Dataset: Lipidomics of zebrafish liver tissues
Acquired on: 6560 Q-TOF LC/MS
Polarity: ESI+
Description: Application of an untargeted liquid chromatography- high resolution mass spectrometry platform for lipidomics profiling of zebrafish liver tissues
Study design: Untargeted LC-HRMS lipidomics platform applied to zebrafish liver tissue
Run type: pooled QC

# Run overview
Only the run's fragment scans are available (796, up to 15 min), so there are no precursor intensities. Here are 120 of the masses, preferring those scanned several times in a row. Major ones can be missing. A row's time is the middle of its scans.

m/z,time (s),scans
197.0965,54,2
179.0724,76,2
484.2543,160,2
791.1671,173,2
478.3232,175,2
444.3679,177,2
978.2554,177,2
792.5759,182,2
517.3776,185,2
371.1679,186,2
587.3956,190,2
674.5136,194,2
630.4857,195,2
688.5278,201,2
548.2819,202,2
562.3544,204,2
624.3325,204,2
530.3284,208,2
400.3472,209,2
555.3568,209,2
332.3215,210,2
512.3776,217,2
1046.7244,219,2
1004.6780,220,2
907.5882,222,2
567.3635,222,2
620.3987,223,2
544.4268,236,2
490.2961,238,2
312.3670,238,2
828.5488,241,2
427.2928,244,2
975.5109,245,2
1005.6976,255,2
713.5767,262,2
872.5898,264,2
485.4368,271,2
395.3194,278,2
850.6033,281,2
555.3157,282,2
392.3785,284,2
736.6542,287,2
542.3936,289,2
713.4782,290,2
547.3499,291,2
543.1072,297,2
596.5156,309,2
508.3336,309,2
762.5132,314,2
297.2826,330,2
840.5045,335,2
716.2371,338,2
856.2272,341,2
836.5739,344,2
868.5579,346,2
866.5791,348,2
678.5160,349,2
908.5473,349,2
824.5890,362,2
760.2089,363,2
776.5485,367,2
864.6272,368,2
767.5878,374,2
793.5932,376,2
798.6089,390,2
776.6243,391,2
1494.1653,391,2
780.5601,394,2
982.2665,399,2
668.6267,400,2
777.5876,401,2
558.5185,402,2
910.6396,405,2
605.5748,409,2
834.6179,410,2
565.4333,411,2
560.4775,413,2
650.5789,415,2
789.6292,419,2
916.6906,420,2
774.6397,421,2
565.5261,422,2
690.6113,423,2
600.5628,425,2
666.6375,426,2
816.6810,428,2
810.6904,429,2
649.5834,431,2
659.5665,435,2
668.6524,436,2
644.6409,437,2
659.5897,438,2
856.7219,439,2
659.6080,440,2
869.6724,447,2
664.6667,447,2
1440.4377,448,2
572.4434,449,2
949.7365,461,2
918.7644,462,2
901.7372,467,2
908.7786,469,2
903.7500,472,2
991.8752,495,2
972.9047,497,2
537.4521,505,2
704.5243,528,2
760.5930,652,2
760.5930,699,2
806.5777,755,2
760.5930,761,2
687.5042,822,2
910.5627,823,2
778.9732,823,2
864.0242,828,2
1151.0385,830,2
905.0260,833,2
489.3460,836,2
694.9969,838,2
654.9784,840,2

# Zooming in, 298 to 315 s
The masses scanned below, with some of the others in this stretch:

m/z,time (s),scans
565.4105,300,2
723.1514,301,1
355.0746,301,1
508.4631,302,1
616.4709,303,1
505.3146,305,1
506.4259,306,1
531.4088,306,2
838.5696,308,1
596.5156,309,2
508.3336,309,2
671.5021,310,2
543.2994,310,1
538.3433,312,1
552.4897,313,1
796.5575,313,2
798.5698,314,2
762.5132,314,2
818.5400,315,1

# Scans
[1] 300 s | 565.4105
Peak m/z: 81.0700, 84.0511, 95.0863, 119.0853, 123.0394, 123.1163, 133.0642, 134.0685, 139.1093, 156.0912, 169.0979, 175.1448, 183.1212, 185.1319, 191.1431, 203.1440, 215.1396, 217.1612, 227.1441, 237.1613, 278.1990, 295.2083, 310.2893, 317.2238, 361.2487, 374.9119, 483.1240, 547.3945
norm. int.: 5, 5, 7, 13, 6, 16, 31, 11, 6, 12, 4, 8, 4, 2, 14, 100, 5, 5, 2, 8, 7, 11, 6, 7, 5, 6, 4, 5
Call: [M+H]+ of C40H52O2; best candidate, uncertain: Canthaxanthin (Euglenanone), CC(C=CC=C(C)C=CC1=C(C)C(=O)CCC1(C)C)=CC=CC=C(C)C=CC=C(C)C=CC1=C(C)C(=O)CCC1(C)C. Class: Prenol lipids.
Annotated peaks:
  81.0700 C6H9+
  95.0863 C7H11+
  119.0853 C9H11+
  123.1163 C9H15+
  133.0642 C9H9O+
  191.1431 C13H19O+
  203.1440 C14H19O+
  547.3945 C40H51O+ loss of H2O
Candidates for C40H52O2 [M+H]+, with the chance of each:
  58% Canthaxanthin (Euglenanone), CC(C=CC=C(C)C=CC1=C(C)C(=O)CCC1(C)C)=CC=CC=C(C)C=CC=C(C)C=CC1=C(C)C(=O)CCC1(C)C
  4% e,e-carotene-3,3'-dione, CC(C=CC=C(C)C=CC1C(C)=CC(=O)CC1(C)C)=CC=CC=C(C)C=CC=C(C)C=CC1C(C)=CC(=O)CC1(C)C
  4% CC(C=CC=C(C)C=CC1=C(C)C(=O)CCC1(C)C)=CC=CC=C(C)C=CC=C(C)C=CC1C=C(C)C(=O)CC1(C)C
  34% other

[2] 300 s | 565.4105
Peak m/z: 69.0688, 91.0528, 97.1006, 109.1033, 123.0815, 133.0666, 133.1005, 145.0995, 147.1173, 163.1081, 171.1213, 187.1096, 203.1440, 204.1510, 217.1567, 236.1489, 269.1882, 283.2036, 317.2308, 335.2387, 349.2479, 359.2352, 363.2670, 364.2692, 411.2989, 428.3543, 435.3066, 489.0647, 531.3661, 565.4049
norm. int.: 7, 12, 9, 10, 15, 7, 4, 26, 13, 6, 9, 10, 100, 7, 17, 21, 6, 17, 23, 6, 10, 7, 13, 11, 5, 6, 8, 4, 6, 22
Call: [M+H]+ of C40H52O2; best candidate, uncertain: Canthaxanthin (Euglenanone), CC(C=CC=C(C)C=CC1=C(C)C(=O)CCC1(C)C)=CC=CC=C(C)C=CC=C(C)C=CC1=C(C)C(=O)CCC1(C)C. Class: Prenol lipids. A better scan would help confirm this.
Annotated peaks:
  69.0688 C5H9+
  97.1006 C7H13+
  147.1173 C11H15+
  203.1440 C14H19O+
  269.1882 C19H25O+
  283.2036 C20H27O+
  335.2387 C24H31O+
  359.2352 C26H31O+
  363.2670 C26H35O+
  435.3066 C33H39+
  565.4049 C40H53O2+ (precursor)
Candidates for C40H52O2 [M+H]+, with the chance of each:
  54% Canthaxanthin (Euglenanone), CC(C=CC=C(C)C=CC1=C(C)C(=O)CCC1(C)C)=CC=CC=C(C)C=CC=C(C)C=CC1=C(C)C(=O)CCC1(C)C
  3% e,e-carotene-3,3'-dione, CC(C=CC=C(C)C=CC1C(C)=CC(=O)CC1(C)C)=CC=CC=C(C)C=CC=C(C)C=CC1C(C)=CC(=O)CC1(C)C
  3% CC(C=CC=C(C)C=CC1=C(C)C(=O)CCC1(C)C)=CC=CC=C(C)C=CC=C(C)C=CC1C=C(C)C(=O)CC1(C)C
  40% other

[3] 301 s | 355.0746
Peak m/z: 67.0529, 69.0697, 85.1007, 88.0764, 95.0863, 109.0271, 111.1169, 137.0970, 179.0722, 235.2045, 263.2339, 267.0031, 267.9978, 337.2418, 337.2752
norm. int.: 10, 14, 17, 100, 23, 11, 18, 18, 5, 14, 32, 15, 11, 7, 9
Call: Fragments with one fitting formula: 137.0970 C9H13O+, 111.1169 C8H15+, 95.0863 C7H11+, 88.0764 C4H10NO+, 85.1007 C6H13+, 69.0697 C5H9+. No confident formula. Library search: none.

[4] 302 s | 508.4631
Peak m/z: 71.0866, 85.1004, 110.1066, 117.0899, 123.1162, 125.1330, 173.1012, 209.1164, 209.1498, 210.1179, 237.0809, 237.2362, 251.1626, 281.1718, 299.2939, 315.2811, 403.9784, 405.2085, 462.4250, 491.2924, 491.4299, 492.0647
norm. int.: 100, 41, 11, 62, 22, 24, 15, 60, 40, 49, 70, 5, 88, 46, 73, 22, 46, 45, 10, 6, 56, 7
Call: Precursor loses NH3 to 491.4299. Fragments with one fitting formula: 125.1330 C9H17+, 123.1162 C9H15+, 85.1004 C6H13+. No confident formula. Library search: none.

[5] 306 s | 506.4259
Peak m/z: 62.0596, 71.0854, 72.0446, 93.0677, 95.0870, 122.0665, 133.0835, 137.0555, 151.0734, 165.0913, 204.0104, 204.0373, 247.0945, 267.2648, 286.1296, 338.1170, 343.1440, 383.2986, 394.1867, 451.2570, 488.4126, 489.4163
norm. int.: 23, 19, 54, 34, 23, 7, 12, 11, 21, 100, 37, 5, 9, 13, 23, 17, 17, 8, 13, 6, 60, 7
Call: Precursor loses H2O to 488.4126. Ranked ion formulas (unconfirmed): C31H56NO4+, score 0.82; C28H60NO4S+, score 0.18. If right, neutral C31H55NO4, [M+H]+. If C31H56NO4+: assigned ions: 488.4126 C31H54NO3+, 165.0913 C10H13O2+, 72.0446 C3H6NO+, 71.0854 C5H11+, 62.0596 C2H8NO+. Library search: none.

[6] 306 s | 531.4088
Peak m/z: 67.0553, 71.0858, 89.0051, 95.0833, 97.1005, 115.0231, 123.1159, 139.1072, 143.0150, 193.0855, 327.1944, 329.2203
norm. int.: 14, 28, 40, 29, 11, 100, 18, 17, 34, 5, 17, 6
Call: Best ion formula, uncertain: C33H55O5+. Much of the strong signal is not assigned to this ion.

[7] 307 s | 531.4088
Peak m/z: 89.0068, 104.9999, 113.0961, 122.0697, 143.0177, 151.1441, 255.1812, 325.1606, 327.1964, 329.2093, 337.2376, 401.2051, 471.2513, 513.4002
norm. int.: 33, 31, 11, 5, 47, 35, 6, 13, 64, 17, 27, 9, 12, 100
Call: Best ion formula, uncertain: C33H55O5+. A better scan would help confirm this. Much of the strong signal is not assigned to this ion.

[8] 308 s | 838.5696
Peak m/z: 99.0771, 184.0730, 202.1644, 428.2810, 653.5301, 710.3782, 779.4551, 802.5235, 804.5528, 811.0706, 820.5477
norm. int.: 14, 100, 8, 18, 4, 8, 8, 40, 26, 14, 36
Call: Tentatively the lipid PC 38:6;O2 (C46H80NO10P, [M+H]+).
Annotated peaks:
  184.0730 C5H15NO4P+
  428.2810 C26H38NO4+
  820.5477 C46H79NO9P+ loss of H2O

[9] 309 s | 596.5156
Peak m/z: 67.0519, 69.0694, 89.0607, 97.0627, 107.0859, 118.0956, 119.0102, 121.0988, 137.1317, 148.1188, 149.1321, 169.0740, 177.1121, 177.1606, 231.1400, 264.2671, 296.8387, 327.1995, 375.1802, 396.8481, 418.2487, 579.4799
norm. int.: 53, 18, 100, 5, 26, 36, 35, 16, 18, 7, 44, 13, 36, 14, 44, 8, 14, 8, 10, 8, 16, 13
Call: Best ion formula, uncertain: C32H70NO8+.
Annotated peaks:
  69.0694 C5H9+
  107.0859 C8H11+
  137.1317 C10H17+
  149.1321 C11H17+
  169.0740 C8H11NO3+•
  264.2671 C18H34N+
  327.1995 C14H31O8+
  579.4799 C32H67O8+ loss of NH3
Candidates for C32H66O8 [M+NH4]+, with the chance of each:
  35% CCCCCCCCCCCCCCCCCCOCCOCCOCCOCCOCCOCCOCCO
  65% other

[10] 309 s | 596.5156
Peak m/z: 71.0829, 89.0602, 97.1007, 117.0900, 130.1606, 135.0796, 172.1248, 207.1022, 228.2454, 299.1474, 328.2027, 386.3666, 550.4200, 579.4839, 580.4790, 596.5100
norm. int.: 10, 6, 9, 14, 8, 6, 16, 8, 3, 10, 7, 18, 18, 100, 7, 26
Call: Precursor loses NH3 to 579.4839. Fragments with one fitting formula: 97.1007 C7H13+, 89.0602 C4H9O2+. No confident formula. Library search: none.

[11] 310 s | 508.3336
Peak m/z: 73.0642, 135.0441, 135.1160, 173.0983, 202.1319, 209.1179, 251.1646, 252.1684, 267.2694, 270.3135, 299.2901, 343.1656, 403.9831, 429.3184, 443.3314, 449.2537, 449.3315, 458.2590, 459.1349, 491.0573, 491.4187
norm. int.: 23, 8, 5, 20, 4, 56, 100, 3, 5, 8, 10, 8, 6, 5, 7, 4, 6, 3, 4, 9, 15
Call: Best ion formula, uncertain: C28H46NO7+.
Annotated peaks:
  73.0642 C4H9O+
  135.0441 C8H7O2+
  135.1160 C10H15+
  209.1179 C12H17O3+
  251.1646 C15H23O3+
  267.2694 C18H35O+
  270.3135 C18H40N+
  449.2537 C25H37O7+ loss of C3H9N

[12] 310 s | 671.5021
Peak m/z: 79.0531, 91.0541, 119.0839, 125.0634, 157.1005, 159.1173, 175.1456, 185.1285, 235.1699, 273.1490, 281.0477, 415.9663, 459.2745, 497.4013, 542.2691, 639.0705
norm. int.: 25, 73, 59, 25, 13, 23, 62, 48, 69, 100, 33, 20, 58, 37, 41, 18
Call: Fragments with one fitting formula: 159.1173 C12H15+, 157.1005 C12H13+, 91.0541 C7H7+. Often a marker: 91.0541 (benzyl or tropylium); isomers are possible. No confident formula. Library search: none.

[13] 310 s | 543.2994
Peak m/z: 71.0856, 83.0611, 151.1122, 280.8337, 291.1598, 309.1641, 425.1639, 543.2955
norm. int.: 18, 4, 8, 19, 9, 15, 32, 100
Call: Fragments with one fitting formula: 151.1122 C10H15O+, 83.0611 C4H7N2+, 71.0856 C5H11+. No confident formula. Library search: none.

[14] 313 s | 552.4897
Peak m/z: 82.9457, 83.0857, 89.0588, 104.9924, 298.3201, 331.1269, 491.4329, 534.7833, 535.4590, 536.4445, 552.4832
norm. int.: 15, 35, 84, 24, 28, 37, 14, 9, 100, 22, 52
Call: Precursor loses NH3 to 535.4590. Fragments with one fitting formula: 89.0588 C4H9O2+, 83.0857 C6H11+. Often a marker: 89.0588 (polyethylene glycol unit); isomers are possible. No confident formula. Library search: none.

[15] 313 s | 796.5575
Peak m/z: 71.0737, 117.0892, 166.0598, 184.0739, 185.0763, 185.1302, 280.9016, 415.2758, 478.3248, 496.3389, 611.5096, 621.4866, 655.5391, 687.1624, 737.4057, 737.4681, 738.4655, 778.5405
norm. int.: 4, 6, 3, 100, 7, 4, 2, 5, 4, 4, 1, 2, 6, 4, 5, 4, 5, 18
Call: Best ion formula, uncertain: C44H79NO9P+.
Annotated peaks:
  184.0739 C5H15NO4P+
  655.5391 C39H76O5P+
  738.4655 C40H69NO9P+ loss of C4H10
  778.5405 C44H77NO8P+ loss of H2O

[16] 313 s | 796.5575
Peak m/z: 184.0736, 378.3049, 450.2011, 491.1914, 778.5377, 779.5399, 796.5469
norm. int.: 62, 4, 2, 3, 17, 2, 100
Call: Probably PC 36:5;O, C44H78NO9P, as [M+H]+.
Annotated peaks:
  184.0736 C5H15NO4P+
  778.5377 C44H77NO8P+ loss of H2O
  796.5469 C44H79NO9P+ (precursor)

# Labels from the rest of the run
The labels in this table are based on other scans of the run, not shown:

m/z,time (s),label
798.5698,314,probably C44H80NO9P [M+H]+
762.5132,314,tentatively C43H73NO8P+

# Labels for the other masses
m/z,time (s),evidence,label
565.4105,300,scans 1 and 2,"tentatively Canthaxanthin (Euglenanone), C40H52O2 [M+H]+"
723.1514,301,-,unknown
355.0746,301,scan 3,unknown
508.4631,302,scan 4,unknown
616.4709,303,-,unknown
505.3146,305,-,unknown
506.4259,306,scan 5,unknown
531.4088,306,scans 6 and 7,tentatively C33H55O5+ (the spectrum may be mixed)
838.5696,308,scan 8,"tentatively PC 38:6;O2, C46H80NO10P [M+H]+"
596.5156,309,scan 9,tentatively C32H70NO8+
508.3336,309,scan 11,tentatively C28H46NO7+
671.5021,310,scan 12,unknown
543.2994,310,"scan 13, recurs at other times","unknown (perhaps background, or a peak's tail)"
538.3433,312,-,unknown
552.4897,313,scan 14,unknown
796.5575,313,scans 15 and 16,"likely PC 36:5;O, C44H78NO9P [M+H]+"
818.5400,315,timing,probably [M+Na]+ of the molecule that gives 796.5575 (likely PC 36:5;O)

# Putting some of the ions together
- At 313 s, 2 masses probably come from one molecule, likely PC 36:5;O (C44H78NO9P): 796.5575 [M+H]+ and 818.5400 [M+Na]+.